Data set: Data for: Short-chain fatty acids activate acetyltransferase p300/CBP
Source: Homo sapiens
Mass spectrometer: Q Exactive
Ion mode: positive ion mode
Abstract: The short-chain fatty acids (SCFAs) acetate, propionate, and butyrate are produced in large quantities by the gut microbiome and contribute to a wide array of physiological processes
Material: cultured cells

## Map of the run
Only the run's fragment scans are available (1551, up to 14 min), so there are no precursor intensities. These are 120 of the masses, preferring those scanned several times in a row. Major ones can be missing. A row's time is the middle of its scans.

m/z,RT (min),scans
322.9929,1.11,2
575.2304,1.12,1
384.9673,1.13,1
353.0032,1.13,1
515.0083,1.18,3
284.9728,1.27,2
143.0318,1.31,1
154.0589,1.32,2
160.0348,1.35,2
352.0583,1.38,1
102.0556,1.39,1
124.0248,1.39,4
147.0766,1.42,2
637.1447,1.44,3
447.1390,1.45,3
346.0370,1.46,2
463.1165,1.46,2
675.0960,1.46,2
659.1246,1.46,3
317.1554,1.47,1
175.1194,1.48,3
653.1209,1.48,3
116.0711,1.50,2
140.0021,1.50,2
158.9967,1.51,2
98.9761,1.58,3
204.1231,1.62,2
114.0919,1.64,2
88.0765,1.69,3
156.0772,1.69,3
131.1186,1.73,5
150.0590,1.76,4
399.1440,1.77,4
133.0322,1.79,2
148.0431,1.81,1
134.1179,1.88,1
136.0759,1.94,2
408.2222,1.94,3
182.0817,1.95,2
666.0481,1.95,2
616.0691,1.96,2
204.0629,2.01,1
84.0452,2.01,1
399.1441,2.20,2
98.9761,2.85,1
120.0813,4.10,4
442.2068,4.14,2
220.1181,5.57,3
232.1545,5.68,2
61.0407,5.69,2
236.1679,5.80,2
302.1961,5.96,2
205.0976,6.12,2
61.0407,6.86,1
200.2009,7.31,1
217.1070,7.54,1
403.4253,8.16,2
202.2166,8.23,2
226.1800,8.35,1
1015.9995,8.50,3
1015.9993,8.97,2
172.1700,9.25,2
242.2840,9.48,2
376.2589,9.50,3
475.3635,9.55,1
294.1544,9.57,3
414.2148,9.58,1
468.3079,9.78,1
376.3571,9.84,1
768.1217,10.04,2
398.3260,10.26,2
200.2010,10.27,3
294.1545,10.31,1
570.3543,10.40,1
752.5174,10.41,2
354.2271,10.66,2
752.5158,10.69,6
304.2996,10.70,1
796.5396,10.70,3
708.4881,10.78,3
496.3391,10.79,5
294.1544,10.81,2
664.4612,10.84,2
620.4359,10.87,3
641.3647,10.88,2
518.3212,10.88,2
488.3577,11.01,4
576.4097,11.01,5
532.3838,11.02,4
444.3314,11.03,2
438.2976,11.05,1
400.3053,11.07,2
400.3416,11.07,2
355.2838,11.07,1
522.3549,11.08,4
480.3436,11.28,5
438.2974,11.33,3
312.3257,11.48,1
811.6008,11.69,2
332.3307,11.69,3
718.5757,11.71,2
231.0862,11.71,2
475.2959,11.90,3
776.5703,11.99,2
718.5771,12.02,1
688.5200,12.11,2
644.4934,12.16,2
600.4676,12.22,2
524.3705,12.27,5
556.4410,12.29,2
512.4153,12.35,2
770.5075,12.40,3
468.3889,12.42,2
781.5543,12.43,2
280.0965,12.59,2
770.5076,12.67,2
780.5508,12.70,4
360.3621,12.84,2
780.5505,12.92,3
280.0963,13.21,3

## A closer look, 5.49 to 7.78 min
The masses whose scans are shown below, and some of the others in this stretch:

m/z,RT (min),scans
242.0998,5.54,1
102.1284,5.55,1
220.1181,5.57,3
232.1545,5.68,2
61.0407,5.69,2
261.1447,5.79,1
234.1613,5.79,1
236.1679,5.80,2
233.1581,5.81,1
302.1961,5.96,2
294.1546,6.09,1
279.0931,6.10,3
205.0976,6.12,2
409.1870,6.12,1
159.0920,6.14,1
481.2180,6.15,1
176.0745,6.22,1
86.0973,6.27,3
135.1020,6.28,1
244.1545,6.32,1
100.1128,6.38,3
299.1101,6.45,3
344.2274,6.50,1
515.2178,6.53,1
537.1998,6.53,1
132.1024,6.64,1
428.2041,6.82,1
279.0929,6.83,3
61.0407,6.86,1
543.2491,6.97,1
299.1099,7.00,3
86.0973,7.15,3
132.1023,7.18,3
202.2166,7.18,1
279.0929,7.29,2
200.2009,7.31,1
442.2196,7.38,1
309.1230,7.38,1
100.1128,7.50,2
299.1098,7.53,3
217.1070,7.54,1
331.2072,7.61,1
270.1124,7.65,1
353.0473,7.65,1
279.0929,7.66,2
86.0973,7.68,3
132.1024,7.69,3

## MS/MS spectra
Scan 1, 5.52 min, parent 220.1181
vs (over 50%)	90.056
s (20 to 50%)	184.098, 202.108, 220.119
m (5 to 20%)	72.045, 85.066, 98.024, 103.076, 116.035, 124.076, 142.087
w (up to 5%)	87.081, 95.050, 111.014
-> pantothenic acid, C9H17NO5, [M+H]+, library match (level 2). SMILES CC(C)(CO)C(O)C(=O)NCCC(=O)O Stereochemistry is not determined. (Organooxygen compounds).
Peaks:
  220.119 C9H18NO5+ (precursor)
  202.108 C9H16NO4+ (loss of H2O)
  184.098 C9H14NO3+ (loss of 2 H2O)
  142.087 C7H12NO2+ (loss of C2H6O3)
  124.076 C7H10NO+
  116.035 C4H6NO3+ (piece *C(=O)NCCC(=O)O)
  103.076 C5H11O2+ (piece *C(O)C(C)(C)CO)
  98.024 C4H4NO2+
  95.050 C6H7O+
  90.056 C3H8NO2+
  87.081 C5H11O+
  85.066 C5H9O+
  72.045 C3H6NO+

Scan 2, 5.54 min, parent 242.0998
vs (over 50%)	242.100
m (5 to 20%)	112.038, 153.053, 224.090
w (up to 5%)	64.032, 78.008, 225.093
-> Appears at about the same time as scan 1, and the two masses fit one molecule, C9H17NO5, as [M+H]+ there and [M+Na]+ here. [M+Na]+ of C9H17NO5, probably pantothenic acid, CC(C)(CO)C(O)C(=O)NCCC(=O)O. (p = 0.85).
Peaks:
  242.100 C9H17NNaO5+ (precursor)
  224.090 C9H15NNaO4+ (loss of H2O)
  153.053 C6H10NaO3+ (loss of C3H7NO2)
  112.038 C3H7NNaO2+
Ranked candidates for C9H17NO5 [M+Na]+:
  0.85 pantothenic acid, CC(C)(CO)C(O)C(=O)NCCC(=O)O
  0.15 something else

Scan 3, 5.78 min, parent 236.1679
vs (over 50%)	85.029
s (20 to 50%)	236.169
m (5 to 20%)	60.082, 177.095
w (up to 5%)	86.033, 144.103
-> Tentative formulas, best first: C11H26NO2S+, score 0.72. Top candidate: [M+H]+ of C11H25NO2S. If C11H26NO2S+: peaks explained: 177.095 C8H17O2S+, 85.029 C4H5O2+, 60.082 C3H10N+. Losses from the precursor: C3H9N to 177.095.

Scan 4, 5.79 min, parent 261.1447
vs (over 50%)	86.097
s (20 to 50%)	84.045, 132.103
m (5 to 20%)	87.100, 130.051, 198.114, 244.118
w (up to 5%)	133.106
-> [M+H]+ of C11H20N2O5; a weak lead is 2-[[(4S)-4-amino-4-carboxybutanoyl]amino]hexanoic acid, CCCCC(NC(=O)CCC(N)C(=O)O)C(=O)O or something close to it. (p = 0.51). Likely class: Carboxylic acids and derivatives.
Peaks:
  244.118 C11H18NO5+ (loss of NH3)
  198.114 C10H16NO3+ (loss of CH5NO2)
  132.103 C6H14NO2+
  130.051 C5H8NO3+
  86.097 C5H12N+
  84.045 C4H6NO+

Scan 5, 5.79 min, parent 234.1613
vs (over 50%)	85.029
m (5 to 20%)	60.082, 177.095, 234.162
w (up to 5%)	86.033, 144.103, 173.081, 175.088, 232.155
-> Best ion formula, uncertain: C11H22NO4+. The selected precursor is its M+2 isotope peak. (p = 0.85)

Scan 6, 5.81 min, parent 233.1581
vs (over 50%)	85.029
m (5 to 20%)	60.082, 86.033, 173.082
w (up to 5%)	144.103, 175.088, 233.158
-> Ion formula C11H22NO4+; adduct and structure open. (p = 0.98) Likely class: Fatty Acyls. The selected precursor is its M+1 isotope peak.

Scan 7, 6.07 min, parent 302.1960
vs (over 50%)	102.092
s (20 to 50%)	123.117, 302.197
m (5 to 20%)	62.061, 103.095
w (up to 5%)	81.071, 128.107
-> Tentatively CC1(C)CC(OC(=O)CCC(=O)O)CC(C)(C)N1CCO (C15H27NO5, [M+H]+). (p = 0.66).
Peaks:
  302.197 C15H28NO5+ (precursor)
  123.117 C9H15+
  102.092 C5H12NO+
  62.061 C2H8NO+
Ranked candidates for C15H27NO5 [M+H]+:
  0.66 CC1(C)CC(OC(=O)CCC(=O)O)CC(C)(C)N1CCO
  0.05 CC1(C)CC(O)CC(C)(C)N1CCOC(=O)CCC(=O)O
  0.04 CCON1C(C)(C)CC(OC(=O)CCC(=O)O)CC1(C)C
  0.03 CC(O)N1C(C)(C)CC(OC(=O)CCC(=O)O)CC1(C)C
  0.22 something else

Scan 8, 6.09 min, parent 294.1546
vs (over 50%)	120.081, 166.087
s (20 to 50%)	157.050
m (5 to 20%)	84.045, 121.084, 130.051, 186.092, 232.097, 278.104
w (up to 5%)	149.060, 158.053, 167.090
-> Ion formula C12H24NO7+; adduct and structure open. A better scan would help confirm this. (p = 0.91).
Peaks:
  166.087 C9H12NO2+
  157.050 C7H9O4+
  149.060 C9H9O2+

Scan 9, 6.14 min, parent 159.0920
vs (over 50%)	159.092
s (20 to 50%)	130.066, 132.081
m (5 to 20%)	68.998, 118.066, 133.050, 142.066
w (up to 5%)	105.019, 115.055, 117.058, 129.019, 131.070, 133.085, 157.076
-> Likely formula C10H10N2 ([M+H]+, ion C10H11N2+). (p = 0.78).
Peaks:
  159.092 C10H11N2+ (precursor)
  142.066 C10H8N+ (loss of NH3)
  132.081 C9H10N+ (loss of HCN)
  130.066 C9H8N+ (loss of CH3N)
  118.066 C8H8N+ (loss of C2H3N)
Ranked candidates for C10H10N2 [M+H]+:
  0.14 1,2,3,4-tetrahydropyrrolo[2,3-b]indole, c1ccc2c3c([nH]c2c1)NCC3
  0.86 something else

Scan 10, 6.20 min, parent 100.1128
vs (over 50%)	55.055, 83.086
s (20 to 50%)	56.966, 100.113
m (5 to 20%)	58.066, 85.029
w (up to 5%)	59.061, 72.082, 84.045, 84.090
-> [M+H]+ of C6H13N, probably Cyclohexylamine, NC1CCCCC1. (p = 0.80). Likely class: Organonitrogen compounds.
Peaks:
  100.113 C6H14N+ (precursor)
  83.086 C6H11+ (loss of NH3)
  58.066 C3H8N+ (loss of C3H6)
  55.055 C4H7+ (loss of C2H7N)
Ranked candidates for C6H13N [M+H]+:
  0.80 Cyclohexylamine, NC1CCCCC1
  0.20 something else

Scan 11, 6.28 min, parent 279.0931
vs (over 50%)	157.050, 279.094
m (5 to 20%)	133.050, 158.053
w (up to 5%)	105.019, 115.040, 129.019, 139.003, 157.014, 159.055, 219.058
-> Best ion formula, uncertain: C18H16OP+. Much of the strong signal is not assigned to this ion.

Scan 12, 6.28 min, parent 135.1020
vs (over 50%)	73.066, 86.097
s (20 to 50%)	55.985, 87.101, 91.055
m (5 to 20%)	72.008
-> Small ions: 86.097 C5H12N+, 73.066 C4H9O+. Possible markers: 86.097 (leucine or isoleucine immonium).

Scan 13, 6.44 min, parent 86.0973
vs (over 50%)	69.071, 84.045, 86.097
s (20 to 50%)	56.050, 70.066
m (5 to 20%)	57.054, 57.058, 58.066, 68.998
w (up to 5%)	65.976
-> Losses from the precursor: NH3 to 69.071. Small ions: 70.066 C4H8N+, 69.071 C5H9+, 58.066 C3H8N+, 56.050 C3H6N+. Possible markers: 70.066 (proline immonium).

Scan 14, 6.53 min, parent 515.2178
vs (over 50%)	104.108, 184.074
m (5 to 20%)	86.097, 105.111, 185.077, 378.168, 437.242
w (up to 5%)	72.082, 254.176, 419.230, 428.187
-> Small ions: 104.108 C5H14NO+, 86.097 C5H12N+. Possible markers: 104.108 (choline).

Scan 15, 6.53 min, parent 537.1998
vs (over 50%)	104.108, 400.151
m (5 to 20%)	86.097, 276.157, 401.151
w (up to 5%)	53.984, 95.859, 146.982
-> Small ions: 104.108 C5H14NO+, 86.097 C5H12N+. Possible markers: 104.108 (choline), 86.097 (leucine or isoleucine immonium).

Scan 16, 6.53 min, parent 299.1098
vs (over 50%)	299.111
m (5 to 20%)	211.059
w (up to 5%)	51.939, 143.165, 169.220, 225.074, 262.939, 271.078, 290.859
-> Ion formula C12H20NaO7+; adduct and structure open. A better scan would help confirm this.

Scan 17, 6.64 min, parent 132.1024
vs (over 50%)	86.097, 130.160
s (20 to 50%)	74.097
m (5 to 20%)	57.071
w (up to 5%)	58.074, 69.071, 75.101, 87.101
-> Ion formula C6H14NO2+; adduct and structure open.

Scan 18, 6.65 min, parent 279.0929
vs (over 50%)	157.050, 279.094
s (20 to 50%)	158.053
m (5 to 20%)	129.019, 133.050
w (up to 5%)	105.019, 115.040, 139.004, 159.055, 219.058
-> Best ion formula, uncertain: C18H16OP+. Much of the strong signal is not assigned to this ion.

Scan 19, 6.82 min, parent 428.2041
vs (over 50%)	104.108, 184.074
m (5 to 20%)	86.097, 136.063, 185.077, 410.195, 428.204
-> Probably LPC 9:1;O2, C17H34NO9P, as [M+H]+. (p = 0.77).
Peaks:
  428.204 C17H35NO9P+ (precursor)
  410.195 C17H33NO8P+ (loss of H2O)
  184.074 C5H15NO4P+
  104.108 C5H14NO+
  86.097 C5H12N+

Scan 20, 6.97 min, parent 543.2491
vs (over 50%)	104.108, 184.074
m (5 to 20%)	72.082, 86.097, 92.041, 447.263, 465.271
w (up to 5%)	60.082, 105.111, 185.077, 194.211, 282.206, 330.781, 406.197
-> Small ions: 104.108 C5H14NO+, 86.097 C5H12N+, 72.082 C4H10N+. Possible markers: 104.108 (choline).

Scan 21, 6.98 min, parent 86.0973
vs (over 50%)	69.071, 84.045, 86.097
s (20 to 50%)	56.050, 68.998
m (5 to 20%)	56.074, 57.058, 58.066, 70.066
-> Losses from the precursor: NH3 to 69.071, C2H4 to 58.066. Small ions: 70.066 C4H8N+, 69.071 C5H9+, 58.066 C3H8N+, 56.050 C3H6N+. Possible markers: 70.066 (proline immonium).

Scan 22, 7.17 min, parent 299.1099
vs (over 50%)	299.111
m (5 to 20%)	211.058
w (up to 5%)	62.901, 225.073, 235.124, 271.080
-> Tentatively Triethyl citrate, CCOC(=O)CC(O)(CC(=O)OCC)C(=O)OCC (C12H20O7, [M+Na]+). (p = 0.66). Likely class: Carboxylic acids and derivatives.
Peaks:
  299.111 C12H20NaO7+ (precursor)
  271.080 C10H16NaO7+ (loss of C2H4)
  225.073 C9H14NaO5+ (loss of C3H6O2)
  211.058 C8H12NaO5+ (loss of C4H8O2)
Ranked candidates for C12H20O7 [M+Na]+:
  0.66 Triethyl citrate, CCOC(=O)CC(O)(CC(=O)OCC)C(=O)OCC
  0.34 something else

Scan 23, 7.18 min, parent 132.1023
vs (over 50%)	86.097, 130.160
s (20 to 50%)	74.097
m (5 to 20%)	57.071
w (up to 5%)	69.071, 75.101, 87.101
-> Ion formula C6H14NO2+; adduct and structure open. (p = 1.00). Likely class: Carboxylic acids and derivatives.
Peaks:
  86.097 C5H12N+ (loss of CH2O2)
  74.097 C4H12N+ (loss of C2H2O2)
  69.071 C5H9+ (loss of CH5NO2)
  57.071 C4H9+ (loss of C2H5NO2)

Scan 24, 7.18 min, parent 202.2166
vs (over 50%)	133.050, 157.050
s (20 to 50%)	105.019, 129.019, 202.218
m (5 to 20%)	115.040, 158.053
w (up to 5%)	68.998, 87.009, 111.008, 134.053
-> Best ion formula, uncertain: C12H28NO+. The call may need more than this one scan. Much of the strong signal is not assigned to this ion.

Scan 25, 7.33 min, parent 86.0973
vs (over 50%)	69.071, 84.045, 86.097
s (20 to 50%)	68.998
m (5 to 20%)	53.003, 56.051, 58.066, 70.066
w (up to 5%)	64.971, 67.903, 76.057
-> Losses from the precursor: NH3 to 69.071, C2H4 to 58.066. Small ions: 70.066 C4H8N+, 69.071 C5H9+, 58.066 C3H8N+, 56.051 C3H6N+. Possible markers: 70.066 (proline immonium).

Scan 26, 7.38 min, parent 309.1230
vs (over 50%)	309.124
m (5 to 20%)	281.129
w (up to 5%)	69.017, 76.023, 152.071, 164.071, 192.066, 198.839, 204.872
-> Best ion formula, uncertain: C18H17N2O3+. (p = 0.59).
Peaks:
  309.124 C18H17N2O3+ (precursor)
  281.129 C17H17N2O2+ (loss of CO)
  192.066 C10H10NO3+
  164.071 C9H10NO2+
  152.071 C8H10NO2+
Ranked candidates for C18H16N2O3 [M+H]+:
  0.04 COc1cc2c(cc1OC)-c1[nH]c3ccccc3c1CC(=O)N2
  0.03 COc1cc2c(cc1OC)C(=O)N1c3ccccc3CC1C=N2
  0.03 COc1cc2c(cc1OC)C(c1c[nH]c3ccccc13)C(=O)N2 (in silico)
  0.90 something else

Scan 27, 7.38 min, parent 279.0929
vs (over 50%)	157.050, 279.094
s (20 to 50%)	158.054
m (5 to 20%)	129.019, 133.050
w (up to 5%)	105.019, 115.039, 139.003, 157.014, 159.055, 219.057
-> Best ion formula, uncertain: C18H16OP+. Much of the strong signal is not assigned to this ion.

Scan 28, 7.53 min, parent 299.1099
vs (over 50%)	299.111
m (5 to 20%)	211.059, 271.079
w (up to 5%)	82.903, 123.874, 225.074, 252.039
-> [M+Na]+ of C12H20O7, probably Triethyl citrate, CCOC(=O)CC(O)(CC(=O)OCC)C(=O)OCC. (p = 0.72). Likely class: Carboxylic acids and derivatives.
Peaks:
  299.111 C12H20NaO7+ (precursor)
  271.079 C10H16NaO7+ (loss of C2H4)
  225.074 C9H14NaO5+ (loss of C3H6O2)
  211.059 C8H12NaO5+ (loss of C4H8O2)
Ranked candidates for C12H20O7 [M+Na]+:
  0.72 Triethyl citrate, CCOC(=O)CC(O)(CC(=O)OCC)C(=O)OCC
  0.28 something else

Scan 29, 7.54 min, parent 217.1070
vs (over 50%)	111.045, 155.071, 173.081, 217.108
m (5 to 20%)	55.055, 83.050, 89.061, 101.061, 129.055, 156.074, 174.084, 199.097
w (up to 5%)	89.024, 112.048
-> Tentatively Lactone G (AA-DEG), O=C1CCCCC(=O)OCCOCCO1 (C10H16O5, [M+H]+). (p = 0.63).
Peaks:
  217.108 C10H17O5+ (precursor)
  199.097 C10H15O4+ (loss of H2O)
  173.081 C8H13O4+ (loss of C2H4O)
  155.071 C8H11O3+ (loss of C2H6O2)
  129.055 C6H9O3+ (loss of C4H8O2)
  111.045 C6H7O2+
  101.061 C5H9O2+
  89.061 C4H9O2+
  89.024 C3H5O3+
  83.050 C5H7O+
  55.055 C4H7+
Ranked candidates for C10H16O5 [M+H]+:
  0.63 Lactone G (AA-DEG), O=C1CCCCC(=O)OCCOCCO1
  0.37 something else

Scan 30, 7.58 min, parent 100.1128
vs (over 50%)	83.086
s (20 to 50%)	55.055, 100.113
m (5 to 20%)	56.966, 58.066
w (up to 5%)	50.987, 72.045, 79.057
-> Likely formula C6H13N ([M+H]+, ion C6H14N+). (p = 0.87).
Peaks:
  100.113 C6H14N+ (precursor)
  83.086 C6H11+ (loss of NH3)
  58.066 C3H8N+ (loss of C3H6)
  55.055 C4H7+ (loss of C2H7N)
Ranked candidates for C6H13N [M+H]+:
  0.20 Cyclohexylamine, NC1CCCCC1
  0.05 CC1CCCCN1
  0.75 something else

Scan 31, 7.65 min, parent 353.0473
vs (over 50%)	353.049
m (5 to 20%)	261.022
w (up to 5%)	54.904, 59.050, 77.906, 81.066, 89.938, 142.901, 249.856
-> Tentative formulas, best first: C19H13O5S+, score 0.24. Small ions: 59.050 C3H7O+.

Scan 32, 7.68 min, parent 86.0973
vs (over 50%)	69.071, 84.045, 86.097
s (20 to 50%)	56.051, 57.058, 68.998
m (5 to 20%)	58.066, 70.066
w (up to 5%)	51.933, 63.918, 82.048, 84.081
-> Losses from the precursor: NH3 to 69.071, C2H4 to 58.066. Small ions: 84.081 C5H10N+, 70.066 C4H8N+, 69.071 C5H9+, 58.066 C3H8N+, 56.051 C3H6N+.

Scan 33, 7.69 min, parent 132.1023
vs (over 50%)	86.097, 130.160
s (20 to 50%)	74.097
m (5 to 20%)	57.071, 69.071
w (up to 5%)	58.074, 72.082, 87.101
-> [M+H]+ of C6H13NO2; a weak lead is Leucine, CC(C)CC(N)C(=O)O or something close to it. (p = 0.52). Likely class: Carboxylic acids and derivatives.
Peaks:
  86.097 C5H12N+ (loss of CH2O2)
  74.097 C4H12N+ (loss of C2H2O2)
  69.071 C5H9+ (loss of CH5NO2)
  57.071 C4H9+ (loss of C2H5NO2)

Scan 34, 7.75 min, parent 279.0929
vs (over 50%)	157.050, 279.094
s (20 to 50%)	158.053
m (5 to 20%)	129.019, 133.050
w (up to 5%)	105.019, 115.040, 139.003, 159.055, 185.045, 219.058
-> Best ion formula, uncertain: C18H16OP+. Much of the strong signal is not assigned to this ion.

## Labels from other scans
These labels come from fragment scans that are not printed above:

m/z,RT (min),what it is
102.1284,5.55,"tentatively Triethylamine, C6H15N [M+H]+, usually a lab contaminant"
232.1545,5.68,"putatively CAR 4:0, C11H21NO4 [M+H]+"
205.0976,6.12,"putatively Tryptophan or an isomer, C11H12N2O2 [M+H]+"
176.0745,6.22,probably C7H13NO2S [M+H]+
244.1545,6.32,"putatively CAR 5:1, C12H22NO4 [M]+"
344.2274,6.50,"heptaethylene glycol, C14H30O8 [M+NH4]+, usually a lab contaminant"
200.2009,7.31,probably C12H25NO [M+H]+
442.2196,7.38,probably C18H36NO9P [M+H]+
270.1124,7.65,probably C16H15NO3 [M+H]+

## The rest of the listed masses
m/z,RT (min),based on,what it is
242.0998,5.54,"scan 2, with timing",probably [M+Na]+ of the molecule that gives 220.1181 (putatively pantothenic acid)
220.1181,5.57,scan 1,"putatively pantothenic acid, C9H17NO5 [M+H]+"
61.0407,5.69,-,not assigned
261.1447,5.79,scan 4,"tentatively 2-[[(4S)-4-amino-4-carboxybutanoyl]amino]hexanoic acid or an isomer, C11H20N2O5 [M+H]+"
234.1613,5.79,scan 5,perhaps an isotope peak of C11H22NO4+
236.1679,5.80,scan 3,not assigned
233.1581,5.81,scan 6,perhaps an isotope peak of C11H22NO4+
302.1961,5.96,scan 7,"tentatively CC1(C)CC(OC(=O)CCC(=O)O)CC(C)(C)N1CCO, C15H27NO5 [M+H]+, usually a lab contaminant"
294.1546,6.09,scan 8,probably C12H24NO7+
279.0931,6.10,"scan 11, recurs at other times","tentatively C18H16OP+ (the spectrum may be mixed) (perhaps background, or a peak's tail)"
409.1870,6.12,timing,probably [2M+H]+ of the molecule that gives 205.0976 (putatively Tryptophan or an isomer)
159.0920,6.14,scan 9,probably C10H10N2 [M+H]+
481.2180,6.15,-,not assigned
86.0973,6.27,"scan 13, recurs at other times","not assigned (perhaps background, or a peak's tail)"
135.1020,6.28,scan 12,not assigned
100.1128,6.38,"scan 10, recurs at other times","likely Cyclohexylamine, C6H13N [M+H]+, usually a lab contaminant (perhaps background, or a peak's tail)"
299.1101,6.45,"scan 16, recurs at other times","probably C12H20NaO7+ (perhaps background, or a peak's tail)"
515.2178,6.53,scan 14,not assigned
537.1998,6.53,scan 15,not assigned
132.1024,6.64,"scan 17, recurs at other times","probably C6H14NO2+ (perhaps background, or a peak's tail)"
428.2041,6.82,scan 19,"likely LPC 9:1;O2, C17H34NO9P [M+H]+"
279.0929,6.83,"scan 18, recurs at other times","tentatively C18H16OP+ (the spectrum may be mixed) (perhaps background, or a peak's tail)"
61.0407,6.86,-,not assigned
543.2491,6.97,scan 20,not assigned
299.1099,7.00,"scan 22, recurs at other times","tentatively Triethyl citrate, C12H20O7 [M+Na]+, usually a lab contaminant (perhaps background, or a peak's tail)"
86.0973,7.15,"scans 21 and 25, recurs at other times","not assigned (perhaps background, or a peak's tail)"
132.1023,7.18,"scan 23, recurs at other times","C6H14NO2+ (perhaps background, or a peak's tail)"
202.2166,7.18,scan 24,tentatively C12H28NO+ (the spectrum may be mixed)
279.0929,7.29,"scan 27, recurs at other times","tentatively C18H16OP+ (the spectrum may be mixed) (perhaps background, or a peak's tail)"
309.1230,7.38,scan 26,tentatively C18H17N2O3+
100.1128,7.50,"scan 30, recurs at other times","probably C6H13N [M+H]+ (perhaps background, or a peak's tail)"
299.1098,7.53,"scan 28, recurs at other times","likely Triethyl citrate, C12H20O7 [M+Na]+, usually a lab contaminant (perhaps background, or a peak's tail)"
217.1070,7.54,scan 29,"tentatively Lactone G (AA-DEG), C10H16O5 [M+H]+, usually a lab contaminant"
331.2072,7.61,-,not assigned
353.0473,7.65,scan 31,not assigned
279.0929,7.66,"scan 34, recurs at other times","tentatively C18H16OP+ (the spectrum may be mixed) (perhaps background, or a peak's tail)"
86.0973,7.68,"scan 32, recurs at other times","not assigned (perhaps background, or a peak's tail)"
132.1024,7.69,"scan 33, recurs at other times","tentatively Leucine or an isomer, C6H13NO2 [M+H]+ (perhaps background, or a peak's tail)"

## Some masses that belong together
- At 5.57 min, 2 masses probably come from one molecule, putatively pantothenic acid (C9H17NO5): 220.1181 [M+H]+ and 242.0998 [M+Na]+.
- At 6.12 min, 2 masses probably come from one molecule, putatively Tryptophan or an isomer (C11H12N2O2): 205.0976 [M+H]+ and 409.1870 [2M+H]+.